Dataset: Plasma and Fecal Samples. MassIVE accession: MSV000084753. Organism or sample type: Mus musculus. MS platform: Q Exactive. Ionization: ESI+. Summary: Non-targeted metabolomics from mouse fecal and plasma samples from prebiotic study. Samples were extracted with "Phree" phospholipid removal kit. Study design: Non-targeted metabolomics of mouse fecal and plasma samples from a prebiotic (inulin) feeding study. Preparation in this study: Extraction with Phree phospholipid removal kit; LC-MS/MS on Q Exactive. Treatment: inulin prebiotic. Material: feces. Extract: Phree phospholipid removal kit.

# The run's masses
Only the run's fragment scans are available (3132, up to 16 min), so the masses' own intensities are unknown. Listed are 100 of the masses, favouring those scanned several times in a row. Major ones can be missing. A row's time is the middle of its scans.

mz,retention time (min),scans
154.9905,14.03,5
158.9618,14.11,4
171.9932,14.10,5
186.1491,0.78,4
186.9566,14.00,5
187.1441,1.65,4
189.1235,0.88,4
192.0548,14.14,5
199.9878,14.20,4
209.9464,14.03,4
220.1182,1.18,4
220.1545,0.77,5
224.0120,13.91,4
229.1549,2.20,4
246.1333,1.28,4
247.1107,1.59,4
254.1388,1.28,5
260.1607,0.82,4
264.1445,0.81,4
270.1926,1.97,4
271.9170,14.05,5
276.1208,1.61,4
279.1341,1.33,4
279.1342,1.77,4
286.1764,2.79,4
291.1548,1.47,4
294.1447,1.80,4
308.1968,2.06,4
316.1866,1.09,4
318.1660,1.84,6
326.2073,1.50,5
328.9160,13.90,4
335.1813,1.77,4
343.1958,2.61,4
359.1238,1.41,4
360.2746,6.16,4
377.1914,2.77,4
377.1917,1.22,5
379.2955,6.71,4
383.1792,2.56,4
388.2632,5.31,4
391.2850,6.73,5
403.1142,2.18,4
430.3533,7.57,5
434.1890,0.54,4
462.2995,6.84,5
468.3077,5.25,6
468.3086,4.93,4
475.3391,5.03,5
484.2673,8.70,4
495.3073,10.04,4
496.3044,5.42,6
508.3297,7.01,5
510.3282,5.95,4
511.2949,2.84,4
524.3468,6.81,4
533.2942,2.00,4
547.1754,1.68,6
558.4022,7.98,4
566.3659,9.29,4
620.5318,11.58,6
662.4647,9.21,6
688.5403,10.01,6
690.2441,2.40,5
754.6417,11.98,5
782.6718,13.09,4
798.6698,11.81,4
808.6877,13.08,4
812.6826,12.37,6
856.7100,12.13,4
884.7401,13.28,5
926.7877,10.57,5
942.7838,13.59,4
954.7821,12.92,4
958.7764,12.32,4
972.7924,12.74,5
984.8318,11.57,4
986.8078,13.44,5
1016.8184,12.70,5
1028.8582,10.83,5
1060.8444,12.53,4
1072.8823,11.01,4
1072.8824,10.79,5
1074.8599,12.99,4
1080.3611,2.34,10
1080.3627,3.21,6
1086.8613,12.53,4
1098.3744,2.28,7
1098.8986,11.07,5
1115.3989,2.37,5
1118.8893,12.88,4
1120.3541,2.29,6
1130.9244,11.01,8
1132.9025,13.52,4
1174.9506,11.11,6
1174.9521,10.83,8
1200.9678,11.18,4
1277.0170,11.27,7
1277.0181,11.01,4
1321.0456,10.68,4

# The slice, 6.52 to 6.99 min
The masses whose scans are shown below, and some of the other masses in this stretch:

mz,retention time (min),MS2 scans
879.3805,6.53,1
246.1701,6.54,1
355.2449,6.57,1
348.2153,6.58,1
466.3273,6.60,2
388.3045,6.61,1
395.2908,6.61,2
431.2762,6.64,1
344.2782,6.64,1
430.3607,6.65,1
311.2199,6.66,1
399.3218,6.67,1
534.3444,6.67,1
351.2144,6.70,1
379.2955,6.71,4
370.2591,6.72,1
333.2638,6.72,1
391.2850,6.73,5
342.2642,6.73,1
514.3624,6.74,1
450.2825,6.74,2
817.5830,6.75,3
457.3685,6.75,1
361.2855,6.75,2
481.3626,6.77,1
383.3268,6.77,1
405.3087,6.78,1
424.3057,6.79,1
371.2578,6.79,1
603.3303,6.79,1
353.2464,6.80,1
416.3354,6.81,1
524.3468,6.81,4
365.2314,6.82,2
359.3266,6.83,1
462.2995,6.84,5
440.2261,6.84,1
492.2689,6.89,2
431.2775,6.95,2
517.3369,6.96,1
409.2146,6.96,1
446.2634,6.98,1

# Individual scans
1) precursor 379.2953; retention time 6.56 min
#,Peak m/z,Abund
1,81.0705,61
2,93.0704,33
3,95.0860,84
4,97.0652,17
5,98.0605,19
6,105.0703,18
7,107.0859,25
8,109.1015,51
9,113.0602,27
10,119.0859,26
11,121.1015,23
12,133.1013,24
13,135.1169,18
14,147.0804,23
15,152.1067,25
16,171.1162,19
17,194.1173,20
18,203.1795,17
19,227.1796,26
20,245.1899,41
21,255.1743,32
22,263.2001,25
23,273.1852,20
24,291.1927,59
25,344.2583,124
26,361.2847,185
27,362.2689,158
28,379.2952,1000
Composition C22H39N2O3+; not identified further. Estimated probability 0.98.
Peak formulas, by exact mass:
81.0705: C6H9+
93.0704: C7H9+
95.0860: C7H11+
97.0652: C6H9O+
98.0605: C5H8NO+
105.0703: C8H9+
107.0859: C8H11+
109.1015: C8H13+
113.0602: C6H9O2+
119.0859: C9H11+
121.1015: C9H13+
133.1013: C10H13+
135.1169: C10H15+
147.0804: C10H11O+
152.1067: C9H14NO+
171.1162: C13H15+
194.1173: C11H16NO2+
203.1795: C15H23+
245.1899: C17H25O+
263.2001: C17H27O2+
344.2583: C22H34NO2+
361.2847: C22H37N2O2+
362.2689: C22H36NO3+
379.2952: C22H39N2O3+ (precursor)

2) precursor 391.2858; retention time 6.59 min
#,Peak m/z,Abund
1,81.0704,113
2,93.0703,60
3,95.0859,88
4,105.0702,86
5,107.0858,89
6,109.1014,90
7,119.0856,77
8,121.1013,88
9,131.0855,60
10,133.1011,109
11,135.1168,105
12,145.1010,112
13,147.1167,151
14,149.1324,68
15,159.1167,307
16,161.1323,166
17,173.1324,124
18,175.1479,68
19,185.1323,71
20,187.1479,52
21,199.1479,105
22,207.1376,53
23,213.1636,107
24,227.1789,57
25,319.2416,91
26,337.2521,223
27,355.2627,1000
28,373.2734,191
C24H39O4+; most likely C24H38O4 as [M+H]+. No structure assigned. Estimated probability 0.80. Likely class: Steroids and steroid derivatives.
Peak formulas, by exact mass:
81.0704: C6H9+
93.0703: C7H9+
95.0859: C7H11+
105.0702: C8H9+
107.0858: C8H11+
109.1014: C8H13+
119.0856: C9H11+
121.1013: C9H13+
131.0855: C10H11+
133.1011: C10H13+
135.1168: C10H15+
145.1010: C11H13+
147.1167: C11H15+
149.1324: C11H17+
159.1167: C12H15+
161.1323: C12H17+
173.1324: C13H17+
175.1479: C13H19+
185.1323: C14H17+
187.1479: C14H19+
199.1479: C15H19+
207.1376: C13H19O2+
213.1636: C16H21+
227.1789: C17H23+
319.2416: C24H31+
337.2521: C24H33O+
355.2627: C24H35O2+
373.2734: C24H37O3+
Candidates for C24H38O4 [M+H]+, with the chance of each:
CC(CCC(=O)O)C1CCC2C3CC(=O)C4CC(O)CCC4(C)C3CCC12C 0.09
3beta,7beta-Dihydroxychol-5-en-24-oic Acid, CC(CCC(=O)O)C1CCC2C3C(O)C=C4CC(O)CCC4(C)C3CCC12C 0.05
none of these 0.86

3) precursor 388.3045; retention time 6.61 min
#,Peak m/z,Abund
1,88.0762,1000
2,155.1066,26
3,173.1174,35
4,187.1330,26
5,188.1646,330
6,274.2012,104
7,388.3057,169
Composition C21H42NO5+; not identified further. Estimated probability 0.99.
Peak formulas, by exact mass:
88.0762: C4H10NO+
188.1646: C10H22NO2+
274.2012: C14H28NO4+
388.3057: C21H42NO5+ (precursor)

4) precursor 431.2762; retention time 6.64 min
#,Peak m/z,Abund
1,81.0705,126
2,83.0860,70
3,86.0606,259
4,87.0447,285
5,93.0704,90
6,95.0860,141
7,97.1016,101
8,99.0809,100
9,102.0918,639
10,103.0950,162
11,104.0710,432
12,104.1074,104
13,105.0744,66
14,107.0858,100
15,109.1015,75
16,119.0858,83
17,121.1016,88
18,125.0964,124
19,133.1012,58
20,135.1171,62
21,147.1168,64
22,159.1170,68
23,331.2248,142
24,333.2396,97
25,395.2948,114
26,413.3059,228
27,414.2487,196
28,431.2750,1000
Composition C24H40NaO5+; not identified further. A better scan would help confirm this.

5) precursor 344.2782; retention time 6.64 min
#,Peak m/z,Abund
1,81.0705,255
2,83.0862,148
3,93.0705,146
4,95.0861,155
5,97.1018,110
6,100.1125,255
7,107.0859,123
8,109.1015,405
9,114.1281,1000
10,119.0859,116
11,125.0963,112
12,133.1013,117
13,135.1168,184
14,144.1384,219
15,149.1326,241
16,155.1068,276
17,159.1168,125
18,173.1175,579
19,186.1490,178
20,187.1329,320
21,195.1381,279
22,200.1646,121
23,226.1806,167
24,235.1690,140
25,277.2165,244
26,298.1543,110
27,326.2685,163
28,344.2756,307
Composition C19H38NO4+; not identified further. Estimated probability 0.98.
Peak formulas, by exact mass:
81.0705: C6H9+
83.0862: C6H11+
93.0705: C7H9+
95.0861: C7H11+
97.1018: C7H13+
107.0859: C8H11+
109.1015: C8H13+
119.0859: C9H11+
125.0963: C8H13O+
133.1013: C10H13+
135.1168: C10H15+
149.1326: C11H17+
155.1068: C9H15O2+
159.1168: C12H15+
173.1175: C9H17O3+
186.1490: C10H20NO2+
187.1329: C10H19O3+
200.1646: C11H22NO2+
226.1806: C13H24NO2+
277.2165: C18H29O2+
326.2685: C19H36NO3+

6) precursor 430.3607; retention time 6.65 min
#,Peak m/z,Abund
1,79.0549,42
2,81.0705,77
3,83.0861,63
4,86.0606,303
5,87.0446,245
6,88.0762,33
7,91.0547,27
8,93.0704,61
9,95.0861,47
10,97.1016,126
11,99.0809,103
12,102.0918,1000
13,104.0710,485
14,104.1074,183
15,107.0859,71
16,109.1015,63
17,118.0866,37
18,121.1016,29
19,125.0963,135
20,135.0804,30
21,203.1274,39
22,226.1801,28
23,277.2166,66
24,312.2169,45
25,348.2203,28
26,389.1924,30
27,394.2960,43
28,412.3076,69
Small ions: 125.0963 C8H13O+, 109.1015 C8H13+, 107.0859 C8H11+, 104.1074 C5H14NO+, 104.0710 C4H10NO2+, 102.0918 C5H12NO+, 99.0809 C6H11O+, 97.1016 C7H13+, 93.0704 C7H9+, 87.0446 C4H7O2+, 86.0606 C4H8NO+, 83.0861 C6H11+, 81.0705 C6H9+. Commonly read as 104.1074 (choline), though other structures fit.

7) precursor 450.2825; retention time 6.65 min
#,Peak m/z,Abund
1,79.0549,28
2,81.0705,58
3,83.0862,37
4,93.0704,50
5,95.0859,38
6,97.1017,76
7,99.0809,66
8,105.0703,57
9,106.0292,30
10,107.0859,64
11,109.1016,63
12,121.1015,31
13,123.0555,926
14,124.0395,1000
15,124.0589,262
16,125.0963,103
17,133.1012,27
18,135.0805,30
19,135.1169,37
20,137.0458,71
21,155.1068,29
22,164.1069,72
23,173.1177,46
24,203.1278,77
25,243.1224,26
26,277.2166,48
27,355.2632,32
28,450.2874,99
Small ions: 137.0458 C5H5N4O+, 125.0963 C8H13O+, 124.0395 C6H6NO2+, 123.0555 C6H7N2O+, 109.1016 C8H13+, 107.0859 C8H11+, 105.0703 C8H9+, 99.0809 C6H11O+, 97.1017 C7H13+, 93.0704 C7H9+, 81.0705 C6H9+.

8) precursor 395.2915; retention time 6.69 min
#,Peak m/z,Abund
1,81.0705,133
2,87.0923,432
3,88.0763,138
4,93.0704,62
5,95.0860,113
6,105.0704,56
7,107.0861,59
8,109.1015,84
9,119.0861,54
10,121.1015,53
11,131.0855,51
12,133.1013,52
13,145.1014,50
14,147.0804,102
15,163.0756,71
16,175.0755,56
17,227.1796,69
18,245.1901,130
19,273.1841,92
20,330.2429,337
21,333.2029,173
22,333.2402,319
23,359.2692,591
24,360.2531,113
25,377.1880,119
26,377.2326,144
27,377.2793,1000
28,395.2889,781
C22H39N2O4+; most likely C22H38N2O4 as [M+H]+. No structure assigned. Estimated probability 0.78.
Peak formulas, by exact mass:
81.0705: C6H9+
87.0923: C4H11N2+
88.0763: C4H10NO+
93.0704: C7H9+
95.0860: C7H11+
105.0704: C8H9+
107.0861: C8H11+
109.1015: C8H13+
119.0861: C9H11+
121.1015: C9H13+
131.0855: C10H11+
133.1013: C10H13+
145.1014: C11H13+
147.0804: C10H11O+
163.0756: C10H11O2+
175.0755: C11H11O2+
245.1901: C17H25O+
330.2429: C21H32NO2+
359.2692: C22H35N2O2+
360.2531: C22H34NO3+
377.2793: C22H37N2O3+
395.2889: C22H39N2O4+ (precursor)

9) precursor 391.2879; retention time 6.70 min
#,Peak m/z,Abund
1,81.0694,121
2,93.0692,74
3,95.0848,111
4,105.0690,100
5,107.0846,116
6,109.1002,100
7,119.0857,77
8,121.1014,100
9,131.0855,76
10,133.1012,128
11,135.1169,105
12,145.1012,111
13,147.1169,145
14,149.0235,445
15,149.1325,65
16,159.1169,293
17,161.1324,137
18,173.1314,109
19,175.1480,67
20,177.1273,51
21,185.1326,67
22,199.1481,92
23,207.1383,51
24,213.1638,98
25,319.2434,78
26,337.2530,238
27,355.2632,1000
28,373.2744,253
Small ions: 161.1324 C12H17+, 159.1169 C12H15+, 149.1325 C11H17+, 147.1169 C11H15+, 145.1012 C11H13+, 135.1169 C10H15+, 133.1012 C10H13+, 131.0855 C10H11+, 121.1014 C9H13+, 119.0857 C9H11+, 81.0694 C6H9+.

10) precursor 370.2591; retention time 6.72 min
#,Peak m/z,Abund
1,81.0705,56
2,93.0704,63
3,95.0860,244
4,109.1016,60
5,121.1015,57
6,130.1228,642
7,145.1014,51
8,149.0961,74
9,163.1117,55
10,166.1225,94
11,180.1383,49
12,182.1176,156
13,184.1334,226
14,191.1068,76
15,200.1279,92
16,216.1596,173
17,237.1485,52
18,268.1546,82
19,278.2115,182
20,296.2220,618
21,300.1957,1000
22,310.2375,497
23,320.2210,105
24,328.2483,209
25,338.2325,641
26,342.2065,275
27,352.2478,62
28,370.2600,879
Composition C20H36NO5+; not identified further. Estimated probability 0.98.
Peak formulas, by exact mass:
81.0705: C6H9+
93.0704: C7H9+
95.0860: C7H11+
109.1016: C8H13+
121.1015: C9H13+
130.1228: C7H16NO+
145.1014: C11H13+
149.0961: C10H13O+
163.1117: C11H15O+
166.1225: C10H16NO+
180.1383: C11H18NO+
182.1176: C10H16NO2+
184.1334: C10H18NO2+
191.1068: C12H15O2+
200.1279: C10H18NO3+
216.1596: C11H22NO3+
237.1485: C14H21O3+
268.1546: C14H22NO4+
278.2115: C17H28NO2+
296.2220: C17H30NO3+
300.1957: C19H26NO2+
310.2375: C18H32NO3+
328.2483: C18H34NO4+
338.2325: C19H32NO4+
352.2478: C20H34NO4+
370.2600: C20H36NO5+ (precursor)

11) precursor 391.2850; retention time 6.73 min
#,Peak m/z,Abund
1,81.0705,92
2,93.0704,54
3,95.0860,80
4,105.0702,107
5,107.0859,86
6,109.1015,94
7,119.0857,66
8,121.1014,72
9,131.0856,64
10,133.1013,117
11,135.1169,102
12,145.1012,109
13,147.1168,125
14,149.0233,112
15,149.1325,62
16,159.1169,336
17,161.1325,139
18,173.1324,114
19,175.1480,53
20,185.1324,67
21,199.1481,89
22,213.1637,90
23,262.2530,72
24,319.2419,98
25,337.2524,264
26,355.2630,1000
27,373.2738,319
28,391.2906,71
C24H39O4+; most likely C24H38O4 as [M+H]+. No structure assigned. Estimated probability 0.80.
Peak formulas, by exact mass:
81.0705: C6H9+
93.0704: C7H9+
95.0860: C7H11+
105.0702: C8H9+
107.0859: C8H11+
109.1015: C8H13+
119.0857: C9H11+
121.1014: C9H13+
131.0856: C10H11+
133.1013: C10H13+
135.1169: C10H15+
145.1012: C11H13+
147.1168: C11H15+
149.0233: C8H5O3+
149.1325: C11H17+
159.1169: C12H15+
161.1325: C12H17+
173.1324: C13H17+
175.1480: C13H19+
185.1324: C14H17+
199.1481: C15H19+
213.1637: C16H21+
319.2419: C24H31+
337.2524: C24H33O+
355.2630: C24H35O2+
373.2738: C24H37O3+
Candidates for C24H38O4 [M+H]+, with the chance of each:
CC(CCC(=O)O)C1CCC2C3CC(=O)C4CC(O)CCC4(C)C3CCC12C 0.09
3beta,7beta-Dihydroxychol-5-en-24-oic Acid, CC(CCC(=O)O)C1CCC2C3C(O)C=C4CC(O)CCC4(C)C3CCC12C 0.05
none of these 0.86

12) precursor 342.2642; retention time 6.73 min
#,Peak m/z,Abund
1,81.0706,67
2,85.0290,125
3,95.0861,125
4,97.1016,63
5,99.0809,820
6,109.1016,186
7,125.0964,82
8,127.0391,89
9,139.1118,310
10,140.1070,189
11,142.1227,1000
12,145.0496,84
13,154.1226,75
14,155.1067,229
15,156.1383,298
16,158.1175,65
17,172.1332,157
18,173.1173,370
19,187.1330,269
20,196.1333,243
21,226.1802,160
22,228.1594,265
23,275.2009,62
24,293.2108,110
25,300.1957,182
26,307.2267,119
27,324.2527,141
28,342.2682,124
Best ion formula, uncertain: C19H36NO4+. Estimated probability 0.89.
Peak formulas, by exact mass:
81.0706: C6H9+
85.0290: C4H5O2+
95.0861: C7H11+
97.1016: C7H13+
99.0809: C6H11O+
109.1016: C8H13+
125.0964: C8H13O+
127.0391: C6H7O3+
139.1118: C9H15O+
140.1070: C8H14NO+
142.1227: C8H16NO+
145.0496: C6H9O4+
154.1226: C9H16NO+
155.1067: C9H15O2+
156.1383: C9H18NO+
158.1175: C8H16NO2+
172.1332: C9H18NO2+
173.1173: C9H17O3+
187.1330: C10H19O3+
196.1333: C11H18NO2+
226.1802: C13H24NO2+
228.1594: C12H22NO3+
275.2009: C18H27O2+
293.2108: C18H29O3+
307.2267: C19H31O3+
324.2527: C19H34NO3+
342.2682: C19H36NO4+ (precursor)

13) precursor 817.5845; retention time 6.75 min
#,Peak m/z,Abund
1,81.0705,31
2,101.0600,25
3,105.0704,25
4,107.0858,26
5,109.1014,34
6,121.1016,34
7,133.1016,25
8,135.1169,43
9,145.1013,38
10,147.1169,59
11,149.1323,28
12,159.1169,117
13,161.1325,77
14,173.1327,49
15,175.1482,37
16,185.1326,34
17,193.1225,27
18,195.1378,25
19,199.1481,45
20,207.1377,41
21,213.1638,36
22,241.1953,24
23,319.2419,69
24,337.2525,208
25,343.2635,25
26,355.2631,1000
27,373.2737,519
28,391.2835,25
Composition C48H81O10+; not identified further. Estimated probability 1.00. Likely class: Steroids and steroid derivatives.
Peak formulas, by exact mass:
135.1169: C10H15+
147.1169: C11H15+
159.1169: C12H15+
161.1325: C12H17+
173.1327: C13H17+
199.1481: C15H19+
207.1377: C13H19O2+
319.2419: C24H31+
337.2525: C24H33O+
355.2631: C24H35O2+
373.2737: C24H37O3+

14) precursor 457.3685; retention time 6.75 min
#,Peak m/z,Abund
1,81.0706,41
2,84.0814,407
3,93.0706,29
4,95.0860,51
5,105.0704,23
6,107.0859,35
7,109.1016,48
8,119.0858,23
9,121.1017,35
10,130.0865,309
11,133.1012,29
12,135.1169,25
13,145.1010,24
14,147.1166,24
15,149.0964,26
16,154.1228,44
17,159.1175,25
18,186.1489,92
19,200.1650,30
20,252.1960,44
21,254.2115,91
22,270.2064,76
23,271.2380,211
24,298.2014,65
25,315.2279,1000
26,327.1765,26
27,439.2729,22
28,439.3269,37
Small ions: 130.0865 C6H12NO2+, 95.0860 C7H11+, 84.0814 C5H10N+. Commonly read as 84.0814 (lysine or pipecolate immonium), though other structures fit.

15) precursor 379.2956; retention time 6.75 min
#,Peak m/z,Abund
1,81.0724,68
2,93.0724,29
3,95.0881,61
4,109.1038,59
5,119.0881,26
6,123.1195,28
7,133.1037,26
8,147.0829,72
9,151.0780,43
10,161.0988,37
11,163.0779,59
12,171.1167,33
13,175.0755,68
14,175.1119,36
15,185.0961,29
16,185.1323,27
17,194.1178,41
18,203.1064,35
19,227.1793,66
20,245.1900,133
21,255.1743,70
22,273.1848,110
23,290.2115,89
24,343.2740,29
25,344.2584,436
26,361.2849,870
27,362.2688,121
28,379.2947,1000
C22H39N2O3+; most likely C22H38N2O3 as [M+H]+. No structure assigned. Estimated probability 0.90.
Peak formulas, by exact mass:
175.0755: C11H11O2+
175.1119: C12H15O+
194.1178: C11H16NO2+
203.1064: C13H15O2+
245.1900: C17H25O+
290.2115: C18H28NO2+
344.2584: C22H34NO2+
361.2849: C22H37N2O2+
362.2688: C22H36NO3+
379.2947: C22H39N2O3+ (precursor)

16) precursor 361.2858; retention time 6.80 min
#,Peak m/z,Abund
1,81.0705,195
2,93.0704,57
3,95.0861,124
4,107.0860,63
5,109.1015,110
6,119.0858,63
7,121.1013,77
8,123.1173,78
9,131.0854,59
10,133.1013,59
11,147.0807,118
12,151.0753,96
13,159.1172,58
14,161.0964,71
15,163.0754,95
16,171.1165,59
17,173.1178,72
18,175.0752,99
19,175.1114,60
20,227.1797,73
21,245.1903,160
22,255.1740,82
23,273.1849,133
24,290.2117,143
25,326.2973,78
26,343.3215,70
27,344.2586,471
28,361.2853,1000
Comes out with scan 15, and together they fit one molecule, C22H38N2O3, as [M+H]+ there and [M+H-H2O]+ here. That would make the ion C22H37N2O2+.
Peak formulas, by exact mass:
81.0705: C6H9+
93.0704: C7H9+
95.0861: C7H11+
107.0860: C8H11+
109.1015: C8H13+
119.0858: C9H11+
121.1013: C9H13+
123.1173: C9H15+
131.0854: C10H11+
133.1013: C10H13+
147.0807: C10H11O+
151.0753: C9H11O2+
159.1172: C12H15+
161.0964: C11H13O+
163.0754: C10H11O2+
171.1165: C13H15+
175.0752: C11H11O2+
175.1114: C12H15O+
227.1797: C17H23+
245.1903: C17H25O+
273.1849: C18H25O2+
290.2117: C18H28NO2+
344.2586: C22H34NO2+
361.2853: C22H37N2O2+ (precursor)

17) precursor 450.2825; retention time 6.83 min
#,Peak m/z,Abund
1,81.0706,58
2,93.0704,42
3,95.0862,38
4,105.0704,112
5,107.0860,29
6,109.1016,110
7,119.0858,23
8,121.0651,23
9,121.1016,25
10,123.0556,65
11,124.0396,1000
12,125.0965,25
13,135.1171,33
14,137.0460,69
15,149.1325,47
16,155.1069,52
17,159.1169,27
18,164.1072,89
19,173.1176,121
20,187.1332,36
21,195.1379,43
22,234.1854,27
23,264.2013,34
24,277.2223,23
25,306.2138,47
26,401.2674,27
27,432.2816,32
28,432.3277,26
Small ions: 173.1176 C9H17O3+, 164.1072 C10H14NO+, 155.1069 C9H15O2+, 137.0460 C5H5N4O+, 124.0396 C6H6NO2+, 123.0556 C6H7N2O+, 109.1016 C8H13+, 105.0704 C8H9+, 81.0706 C6H9+.

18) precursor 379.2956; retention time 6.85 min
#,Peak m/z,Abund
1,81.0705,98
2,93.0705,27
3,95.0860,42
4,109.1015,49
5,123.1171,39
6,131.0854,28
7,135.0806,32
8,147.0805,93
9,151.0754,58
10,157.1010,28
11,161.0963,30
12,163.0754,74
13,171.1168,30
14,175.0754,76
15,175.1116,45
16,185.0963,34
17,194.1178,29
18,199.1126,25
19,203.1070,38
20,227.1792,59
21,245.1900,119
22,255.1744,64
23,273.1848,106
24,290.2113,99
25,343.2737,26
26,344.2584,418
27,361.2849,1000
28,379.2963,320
C22H39N2O3+; most likely C22H38N2O3 as [M+H]+. No structure assigned. Estimated probability 0.91.
Peak formulas, by exact mass:
81.0705: C6H9+
95.0860: C7H11+
109.1015: C8H13+
147.0805: C10H11O+
151.0754: C9H11O2+
163.0754: C10H11O2+
175.0754: C11H11O2+
175.1116: C12H15O+
245.1900: C17H25O+
290.2113: C18H28NO2+
344.2584: C22H34NO2+
361.2849: C22H37N2O2+
379.2963: C22H39N2O3+ (precursor)

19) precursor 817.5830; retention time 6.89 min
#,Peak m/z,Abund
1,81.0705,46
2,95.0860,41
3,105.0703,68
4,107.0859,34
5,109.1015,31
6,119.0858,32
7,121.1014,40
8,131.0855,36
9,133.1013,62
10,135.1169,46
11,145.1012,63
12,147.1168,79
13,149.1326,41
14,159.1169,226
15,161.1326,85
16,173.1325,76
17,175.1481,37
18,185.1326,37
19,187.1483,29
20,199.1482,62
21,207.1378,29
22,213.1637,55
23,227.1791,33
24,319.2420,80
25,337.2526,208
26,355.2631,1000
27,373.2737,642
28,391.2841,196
Composition C48H81O10+; not identified further. Estimated probability 1.00. Likely class: Steroids and steroid derivatives.
Peak formulas, by exact mass:
81.0705: C6H9+
95.0860: C7H11+
105.0703: C8H9+
121.1014: C9H13+
133.1013: C10H13+
135.1169: C10H15+
145.1012: C11H13+
147.1168: C11H15+
149.1326: C11H17+
159.1169: C12H15+
161.1326: C12H17+
173.1325: C13H17+
199.1482: C15H19+
213.1637: C16H21+
319.2420: C24H31+
337.2526: C24H33O+
355.2631: C24H35O2+
373.2737: C24H37O3+
391.2841: C24H39O4+

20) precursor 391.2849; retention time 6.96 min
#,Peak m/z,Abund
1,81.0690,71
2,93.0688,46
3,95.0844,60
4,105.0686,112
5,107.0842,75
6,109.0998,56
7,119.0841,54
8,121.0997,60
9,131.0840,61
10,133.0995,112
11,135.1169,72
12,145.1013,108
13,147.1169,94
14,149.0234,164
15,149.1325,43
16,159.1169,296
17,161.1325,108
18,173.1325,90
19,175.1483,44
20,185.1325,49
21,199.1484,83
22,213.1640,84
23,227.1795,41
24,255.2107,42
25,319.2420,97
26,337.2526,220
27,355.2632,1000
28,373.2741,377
Composition C24H39O4+; not identified further. Estimated probability 1.00. Likely class: Steroids and steroid derivatives.
Peak formulas, by exact mass:
135.1169: C10H15+
145.1013: C11H13+
147.1169: C11H15+
149.0234: C8H5O3+
149.1325: C11H17+
159.1169: C12H15+
161.1325: C12H17+
173.1325: C13H17+
175.1483: C13H19+
185.1325: C14H17+
199.1484: C15H19+
213.1640: C16H21+
227.1795: C17H23+
255.2107: C19H27+
319.2420: C24H31+
337.2526: C24H33O+
355.2632: C24H35O2+
373.2741: C24H37O3+

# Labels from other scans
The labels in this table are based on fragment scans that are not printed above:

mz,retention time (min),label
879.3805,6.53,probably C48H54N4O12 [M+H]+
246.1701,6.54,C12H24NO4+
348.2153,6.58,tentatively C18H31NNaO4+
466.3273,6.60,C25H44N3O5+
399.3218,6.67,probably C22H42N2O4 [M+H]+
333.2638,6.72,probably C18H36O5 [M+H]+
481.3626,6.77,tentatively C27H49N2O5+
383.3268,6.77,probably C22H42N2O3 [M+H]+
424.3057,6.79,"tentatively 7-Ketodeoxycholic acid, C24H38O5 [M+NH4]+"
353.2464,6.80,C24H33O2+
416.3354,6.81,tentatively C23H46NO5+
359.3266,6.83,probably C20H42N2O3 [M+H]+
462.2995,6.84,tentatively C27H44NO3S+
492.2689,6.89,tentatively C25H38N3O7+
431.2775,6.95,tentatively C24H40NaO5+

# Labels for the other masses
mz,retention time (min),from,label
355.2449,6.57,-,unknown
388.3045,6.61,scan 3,C21H42NO5+
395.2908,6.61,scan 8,probably C22H38N2O4 [M+H]+
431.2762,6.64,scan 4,probably C24H40NaO5+
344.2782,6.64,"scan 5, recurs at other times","C19H38NO4+ (perhaps background, or a peak's tail)"
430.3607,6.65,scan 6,unknown
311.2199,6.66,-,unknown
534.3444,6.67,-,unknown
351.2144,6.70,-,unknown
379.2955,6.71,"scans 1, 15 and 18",probably C22H38N2O3 [M+H]+
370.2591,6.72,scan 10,C20H36NO5+
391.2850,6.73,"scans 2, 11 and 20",probably C24H38O4 [M+H]+
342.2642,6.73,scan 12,tentatively C19H36NO4+
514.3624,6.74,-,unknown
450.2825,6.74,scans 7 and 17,unknown
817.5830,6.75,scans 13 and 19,C48H81O10+
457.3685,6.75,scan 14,unknown
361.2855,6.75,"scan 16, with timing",probably [M+H-H2O]+ of the molecule that gives 379.2955 (C22H38N2O3)
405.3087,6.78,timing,probably [M+Na]+ of the molecule that gives 383.3268 (C22H42N2O3)
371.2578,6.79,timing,probably [M+H-2H2O]+ of the molecule that gives 424.3057 (tentatively 7-Ketodeoxycholic acid)
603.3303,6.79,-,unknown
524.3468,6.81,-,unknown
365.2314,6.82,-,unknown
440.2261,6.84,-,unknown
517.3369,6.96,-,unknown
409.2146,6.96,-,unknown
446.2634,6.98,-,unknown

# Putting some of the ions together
- At 6.71 min, 2 masses probably come from one molecule, C22H38N2O3: 379.2955 [M+H]+ and 361.2855 [M+H-H2O]+.
- At 6.77 min, 2 masses probably come from one molecule, C22H42N2O3: 383.3268 [M+H]+ and 405.3087 [M+Na]+.
- At 6.79 min, 2 masses probably come from one molecule, tentatively 7-Ketodeoxycholic acid (C24H38O5): 424.3057 [M+NH4]+ and 371.2578 [M+H-2H2O]+.